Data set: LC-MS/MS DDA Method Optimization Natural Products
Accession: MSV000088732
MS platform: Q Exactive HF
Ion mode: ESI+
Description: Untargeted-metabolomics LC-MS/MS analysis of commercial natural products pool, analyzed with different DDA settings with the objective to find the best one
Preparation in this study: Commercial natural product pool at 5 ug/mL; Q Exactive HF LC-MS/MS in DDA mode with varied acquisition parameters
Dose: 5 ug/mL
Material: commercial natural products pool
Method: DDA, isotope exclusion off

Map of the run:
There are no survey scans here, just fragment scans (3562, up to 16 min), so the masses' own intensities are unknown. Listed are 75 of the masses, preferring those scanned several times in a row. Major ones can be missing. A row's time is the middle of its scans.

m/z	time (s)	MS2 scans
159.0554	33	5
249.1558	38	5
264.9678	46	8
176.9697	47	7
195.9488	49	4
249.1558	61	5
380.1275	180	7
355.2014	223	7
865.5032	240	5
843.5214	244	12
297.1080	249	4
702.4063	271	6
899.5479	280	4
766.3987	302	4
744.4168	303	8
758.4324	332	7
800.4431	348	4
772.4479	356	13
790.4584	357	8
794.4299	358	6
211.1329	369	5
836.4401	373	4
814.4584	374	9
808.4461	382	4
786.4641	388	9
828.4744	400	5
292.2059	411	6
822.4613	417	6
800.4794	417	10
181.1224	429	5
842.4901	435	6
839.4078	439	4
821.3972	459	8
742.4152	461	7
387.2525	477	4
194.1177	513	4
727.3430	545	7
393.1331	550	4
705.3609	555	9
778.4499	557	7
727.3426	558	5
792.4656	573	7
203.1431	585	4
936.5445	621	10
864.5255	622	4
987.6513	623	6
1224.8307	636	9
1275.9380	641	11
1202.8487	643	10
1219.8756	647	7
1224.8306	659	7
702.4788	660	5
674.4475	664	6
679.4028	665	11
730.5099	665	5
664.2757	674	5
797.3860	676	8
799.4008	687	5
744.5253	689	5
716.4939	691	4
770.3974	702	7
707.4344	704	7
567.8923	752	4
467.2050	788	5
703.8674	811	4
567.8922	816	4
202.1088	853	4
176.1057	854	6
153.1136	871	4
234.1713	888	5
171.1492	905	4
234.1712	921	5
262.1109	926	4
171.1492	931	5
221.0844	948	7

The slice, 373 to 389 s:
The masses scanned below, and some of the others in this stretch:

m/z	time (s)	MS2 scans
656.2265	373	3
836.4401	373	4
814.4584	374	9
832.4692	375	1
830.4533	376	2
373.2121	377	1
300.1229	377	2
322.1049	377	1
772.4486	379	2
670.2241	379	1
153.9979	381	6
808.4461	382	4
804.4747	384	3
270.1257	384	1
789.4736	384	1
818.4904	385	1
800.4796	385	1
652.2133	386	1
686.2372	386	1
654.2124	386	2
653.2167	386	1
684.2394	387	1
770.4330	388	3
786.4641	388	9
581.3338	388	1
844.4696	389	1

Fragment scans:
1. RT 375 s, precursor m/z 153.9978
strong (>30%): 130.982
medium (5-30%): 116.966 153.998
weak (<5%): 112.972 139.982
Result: Likely inorganic or metal-containing ion.

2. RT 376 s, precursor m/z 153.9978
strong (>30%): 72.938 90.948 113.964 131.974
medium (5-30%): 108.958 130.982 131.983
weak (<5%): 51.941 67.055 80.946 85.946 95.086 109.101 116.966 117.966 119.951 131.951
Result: Likely inorganic or metal-containing ion.

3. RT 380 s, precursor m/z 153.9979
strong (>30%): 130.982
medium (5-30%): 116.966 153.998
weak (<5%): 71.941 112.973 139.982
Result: Likely inorganic or metal-containing ion.

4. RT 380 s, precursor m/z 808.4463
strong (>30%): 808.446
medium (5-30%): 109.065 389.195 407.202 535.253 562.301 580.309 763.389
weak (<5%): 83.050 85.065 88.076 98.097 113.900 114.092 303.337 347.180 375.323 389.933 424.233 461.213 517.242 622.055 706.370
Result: Likely Turimycin H-5, COC1C(O)CC(=O)OC(C)CC=CC=CC(O)C(C)CC(CC=O)C1OC1OC(C)C(OC2CC(C)(O)C(OC(=O)CC(C)C)C(C)O2)C(N(C)C)C1O (C40H67NO14, [M+Na]+).
Peaks: 83.050: C5H7O+ | 85.065: C5H9O+ (piece *C(=O)CC(C)C) | 88.076: C4H10NO+ | 98.097: C6H12N+ | 109.065: C7H9O+ | 114.092: C6H12NO+ | 347.180: C27H23+ | 389.195: C22H29O6+ | 407.202: C29H27O2+ | 424.233: C22H34NO7+ | 517.242: C26H38NaO9+ | 580.309: C28H47NNaO10+ | 763.389: C38H60NaO14+ (loss of C2H7N) | 808.446: C40H67NNaO14+ precursor
Candidates for C40H67NO14 [M+Na]+, with the chance of each: Turimycin H-5, COC1C(O)CC(=O)OC(C)CC=CC=CC(O)C(C)CC(CC=O)C1OC1OC(C)C(OC2CC(C)(O)C(OC(=O)CC(C)C)C(C)O2)C(N(C)C)C1O (0.74) | CCCCC(=O)OC1C(C)OC(OC2C(C)OC(OC3C(CC=O)CC(C)C(O)C=CC=CCC(C)OC(=O)CC(O)C3OC)C(O)C2N(C)C)CC1(C)O (0.06) | other (0.20)

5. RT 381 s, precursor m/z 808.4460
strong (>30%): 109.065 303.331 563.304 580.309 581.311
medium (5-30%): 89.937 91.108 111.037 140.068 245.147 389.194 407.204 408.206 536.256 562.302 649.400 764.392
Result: Best ion formula, uncertain: C40H67NNaO14+. A better scan would help confirm this.

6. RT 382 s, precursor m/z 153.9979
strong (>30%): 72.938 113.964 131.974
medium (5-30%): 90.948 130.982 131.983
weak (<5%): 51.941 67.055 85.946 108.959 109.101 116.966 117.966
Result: Likely inorganic or metal-containing ion.

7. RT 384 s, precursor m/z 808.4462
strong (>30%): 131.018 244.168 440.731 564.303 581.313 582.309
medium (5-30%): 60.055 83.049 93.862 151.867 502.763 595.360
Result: Tentatively Turimycin H-5, COC1C(O)CC(=O)OC(C)CC=CC=CC(O)C(C)CC(CC=O)C1OC1OC(C)C(OC2CC(C)(O)C(OC(=O)CC(C)C)C(C)O2)C(N(C)C)C1O (C40H67NO14, [M+Na]+). A better scan would help confirm this.
Peaks: 83.049: C5H7O+ | 244.168: C14H23NNaO+ | 564.303: C26H46NO12+ | 582.309: C24H49NNaO13+ | 595.360: C34H52NaO7+
Candidates for C40H67NO14 [M+Na]+, with the chance of each: Turimycin H-5, COC1C(O)CC(=O)OC(C)CC=CC=CC(O)C(C)CC(CC=O)C1OC1OC(C)C(OC2CC(C)(O)C(OC(=O)CC(C)C)C(C)O2)C(N(C)C)C1O (0.70) | CCCCC(=O)OC1C(C)OC(OC2C(C)OC(OC3C(CC=O)CC(C)C(O)C=CC=CCC(C)OC(=O)CC(O)C3OC)C(O)C2N(C)C)CC1(C)O (0.05) | other (0.25)

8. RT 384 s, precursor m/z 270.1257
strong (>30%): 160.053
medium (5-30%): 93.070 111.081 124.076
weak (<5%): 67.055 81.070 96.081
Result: Likely formula C14H20ClNO2 ([M+H]+, ion C14H21ClNO2+).
Peaks: 93.070: C7H9+ (loss of C7H12ClNO2) | 111.081: C7H11O+ (loss of C7H10ClNO) | 124.076: C7H10NO+ (loss of C7H11ClO) | 160.053: C7H11ClNO+ (loss of C7H10O)
Candidates for C14H20ClNO2 [M+H]+, with the chance of each: CC1=C(CCCl)C(=O)NC1C(O)C1C=CCCC1 (0.34) | other (0.66)

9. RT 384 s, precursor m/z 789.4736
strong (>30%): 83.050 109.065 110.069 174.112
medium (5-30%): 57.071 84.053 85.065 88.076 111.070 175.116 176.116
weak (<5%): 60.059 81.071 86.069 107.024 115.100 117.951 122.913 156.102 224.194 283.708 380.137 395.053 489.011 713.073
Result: Best ion formula, uncertain: C39H69N2O14+. This ion alone may not settle the call.
Peaks: 57.071: C4H9+ | 81.071: C6H9+ | 83.050: C5H7O+ | 85.065: C5H9O+ | 88.076: C4H10NO+ | 109.065: C7H9O+ | 156.102: C8H14NO2+ | 174.112: C8H16NO3+

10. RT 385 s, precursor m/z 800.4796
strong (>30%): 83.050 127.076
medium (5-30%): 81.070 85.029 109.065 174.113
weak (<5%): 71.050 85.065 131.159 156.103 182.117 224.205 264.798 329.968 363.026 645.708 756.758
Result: Likely formula C41H69NO14 ([M+H]+, ion C41H70NO14+).
Peaks: 71.050: C4H7O+ | 81.070: C6H9+ | 83.050: C5H7O+ | 85.029: C4H5O2+ | 109.065: C7H9O+ | 127.076: C7H11O2+ | 174.113: C8H16NO3+
Candidates for C41H69NO14 [M+H]+, with the chance of each: Leucomycin A13, CCCCCC(=O)OC1C(C)OC(OC2C(C)OC(OC3C(CC=O)CC(C)C(O)C=CC=CCC(C)OC(=O)CC(O)C3OC)C(O)C2N(C)C)CC1(C)O (0.19) | CCC(=O)OC1CC(=O)OC(C)CC=CC=CC(O)C(C)CC(CC)C(OC2OC(C)C(OC3CC(C)(O)C(OC(=O)CC)C(C)O3)C(N(C)C)C2O)C1OC (0.06) | CCCCCC(=O)OC1(C)CC(OC2C(C)OC(OC3C(CC=O)CC(C)C(O)C=CC=CCC(C)OC(=O)CC(O)C3OC)C(O)C2N(C)C)OC(C)C1O (0.03) | other (0.72)

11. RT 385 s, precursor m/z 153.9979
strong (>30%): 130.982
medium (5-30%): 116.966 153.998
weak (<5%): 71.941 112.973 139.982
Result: Likely inorganic or metal-containing ion.

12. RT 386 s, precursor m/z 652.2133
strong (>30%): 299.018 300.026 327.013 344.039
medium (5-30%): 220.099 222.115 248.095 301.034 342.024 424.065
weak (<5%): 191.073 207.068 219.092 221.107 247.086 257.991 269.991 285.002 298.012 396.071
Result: Likely formula C32H38BrN5O5 ([M+H]+, ion C32H39BrN5O5+).
Peaks: 221.107: C15H13N2+ | 248.095: C16H12N2O+• | 285.002: C14H10BrN2+ | 299.018: C15H12BrN2+ | 300.026: C15H13BrN2+• | 301.034: C15H14BrN2+ | 327.013: C16H12BrN2O+ | 342.024: C16H13BrN3O+ | 344.039: C16H15BrN3O+ | 424.065: C21H19BrN3O2+
Candidates for C32H38BrN5O5 [M+H]+, with the chance of each: CC(C)CC1C(=O)N2CCCC2C2(O)OC(NC(=O)C3=CN(C)C4Cc5c(Br)[nH]c6cccc(c56)C4=C3)(C(C)C)C(=O)N12 (in silico) (0.07) | CCC(C)C1C(=O)N2CCCC2C2(O)OC(NC(=O)C3=CN(C)C4Cc5c(Br)[nH]c6cccc(c56)C4=C3)(C(C)C)C(=O)N12 (in silico) (0.03) | other (0.90)

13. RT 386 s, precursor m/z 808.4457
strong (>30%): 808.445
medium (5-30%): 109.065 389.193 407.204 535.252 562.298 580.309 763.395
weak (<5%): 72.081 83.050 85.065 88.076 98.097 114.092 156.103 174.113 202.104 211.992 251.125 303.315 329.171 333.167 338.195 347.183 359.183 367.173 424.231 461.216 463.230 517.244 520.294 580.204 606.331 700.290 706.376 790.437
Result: Likely Turimycin H-5, COC1C(O)CC(=O)OC(C)CC=CC=CC(O)C(C)CC(CC=O)C1OC1OC(C)C(OC2CC(C)(O)C(OC(=O)CC(C)C)C(C)O2)C(N(C)C)C1O (C40H67NO14, [M+Na]+).
Peaks: 72.081: C4H10N+ | 83.050: C5H7O+ | 85.065: C5H9O+ (piece *C(=O)CC(C)C) | 88.076: C4H10NO+ | 98.097: C6H12N+ | 109.065: C7H9O+ | 114.092: C6H12NO+ | 156.103: C8H14NO2+ | 174.113: C8H16NO3+ | 251.125: C12H20NaO4+ | 347.183: C18H28NaO5+ | 359.183: C19H28NaO5+ | 367.173: C17H28NaO7+ | 389.193: C20H30NaO6+ | 407.204: C20H32NaO7+ | 424.231: C20H35NNaO7+ | 535.252: C26H40NaO10+ | 562.298: C28H45NNaO9+ | 580.309: C28H47NNaO10+ | 706.376: C35H57NNaO12+ (loss of C5H10O2) | 808.445: C40H67NNaO14+ precursor
Candidates for C40H67NO14 [M+Na]+, with the chance of each: Turimycin H-5, COC1C(O)CC(=O)OC(C)CC=CC=CC(O)C(C)CC(CC=O)C1OC1OC(C)C(OC2CC(C)(O)C(OC(=O)CC(C)C)C(C)O2)C(N(C)C)C1O (0.75) | CCCCC(=O)OC1C(C)OC(OC2C(C)OC(OC3C(CC=O)CC(C)C(O)C=CC=CCC(C)OC(=O)CC(O)C3OC)C(O)C2N(C)C)CC1(C)O (0.06) | other (0.19)

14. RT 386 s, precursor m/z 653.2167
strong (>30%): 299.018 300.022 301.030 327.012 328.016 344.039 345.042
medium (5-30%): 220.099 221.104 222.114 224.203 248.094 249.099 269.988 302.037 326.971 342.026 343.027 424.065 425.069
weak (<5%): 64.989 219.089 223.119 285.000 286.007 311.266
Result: Likely formula C32H38BrN5O5 ([M+H]+, ion C32H39BrN5O5+). What was isolated is the M+1 isotope of that ion.

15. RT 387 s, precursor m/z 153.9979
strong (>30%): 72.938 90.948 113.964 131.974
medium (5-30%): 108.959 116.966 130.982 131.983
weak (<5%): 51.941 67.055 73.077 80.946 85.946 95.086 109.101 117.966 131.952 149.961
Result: Likely inorganic or metal-containing ion.

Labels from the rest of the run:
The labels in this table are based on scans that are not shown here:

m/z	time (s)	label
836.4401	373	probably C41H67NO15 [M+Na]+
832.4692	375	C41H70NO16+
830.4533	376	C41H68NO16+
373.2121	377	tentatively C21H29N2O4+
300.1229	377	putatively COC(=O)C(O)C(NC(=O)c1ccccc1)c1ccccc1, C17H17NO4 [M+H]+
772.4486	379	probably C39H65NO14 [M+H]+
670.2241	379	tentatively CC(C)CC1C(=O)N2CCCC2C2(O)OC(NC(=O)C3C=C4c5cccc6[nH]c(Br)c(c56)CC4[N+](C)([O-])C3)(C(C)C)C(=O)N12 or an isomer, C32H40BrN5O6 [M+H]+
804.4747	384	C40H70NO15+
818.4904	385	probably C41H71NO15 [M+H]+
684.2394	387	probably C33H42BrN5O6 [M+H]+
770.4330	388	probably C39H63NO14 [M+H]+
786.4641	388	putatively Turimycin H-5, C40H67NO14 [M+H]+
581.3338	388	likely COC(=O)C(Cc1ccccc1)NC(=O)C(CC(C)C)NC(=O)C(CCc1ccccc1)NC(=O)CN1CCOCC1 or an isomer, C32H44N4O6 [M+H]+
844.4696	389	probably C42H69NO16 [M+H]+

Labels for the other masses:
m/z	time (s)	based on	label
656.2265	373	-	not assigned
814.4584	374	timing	probably [M+H]+ of the molecule that gives 836.4401 (C41H67NO15)
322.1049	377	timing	probably [M+Na]+ of the molecule that gives 300.1229 (putatively COC(=O)C(O)C(NC(=O)c1ccccc1)c1ccccc1)
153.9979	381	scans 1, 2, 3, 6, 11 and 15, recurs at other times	probably an inorganic or metal-containing ion (perhaps background, or a peak's tail)
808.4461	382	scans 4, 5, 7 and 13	likely Turimycin H-5, C40H67NO14 [M+Na]+
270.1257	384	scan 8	probably C14H20ClNO2 [M+H]+
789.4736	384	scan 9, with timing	probably [M+NH4]+ of the molecule that gives 772.4486 (C39H65NO14)
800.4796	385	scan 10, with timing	probably [M+H-H2O]+ of the molecule that gives 818.4904 (C41H71NO15)
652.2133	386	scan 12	probably C32H38BrN5O5 [M+H]+
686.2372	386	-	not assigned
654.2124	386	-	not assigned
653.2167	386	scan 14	perhaps an isotope peak of C32H39BrN5O5+

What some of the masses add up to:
- At 373 s, 2 masses probably come from one molecule, C41H67NO15: 836.4401 [M+Na]+ and 814.4584 [M+H]+.
- At 377 s, 2 masses probably come from one molecule, putatively COC(=O)C(O)C(NC(=O)c1ccccc1)c1ccccc1 (C17H17NO4): 300.1229 [M+H]+ and 322.1049 [M+Na]+.
- At 379 s, 2 masses probably come from one molecule, C39H65NO14: 772.4486 [M+H]+ and 789.4736 [M+NH4]+.
- At 385 s, 2 masses probably come from one molecule, C41H71NO15: 818.4904 [M+H]+ and 800.4796 [M+H-H2O]+.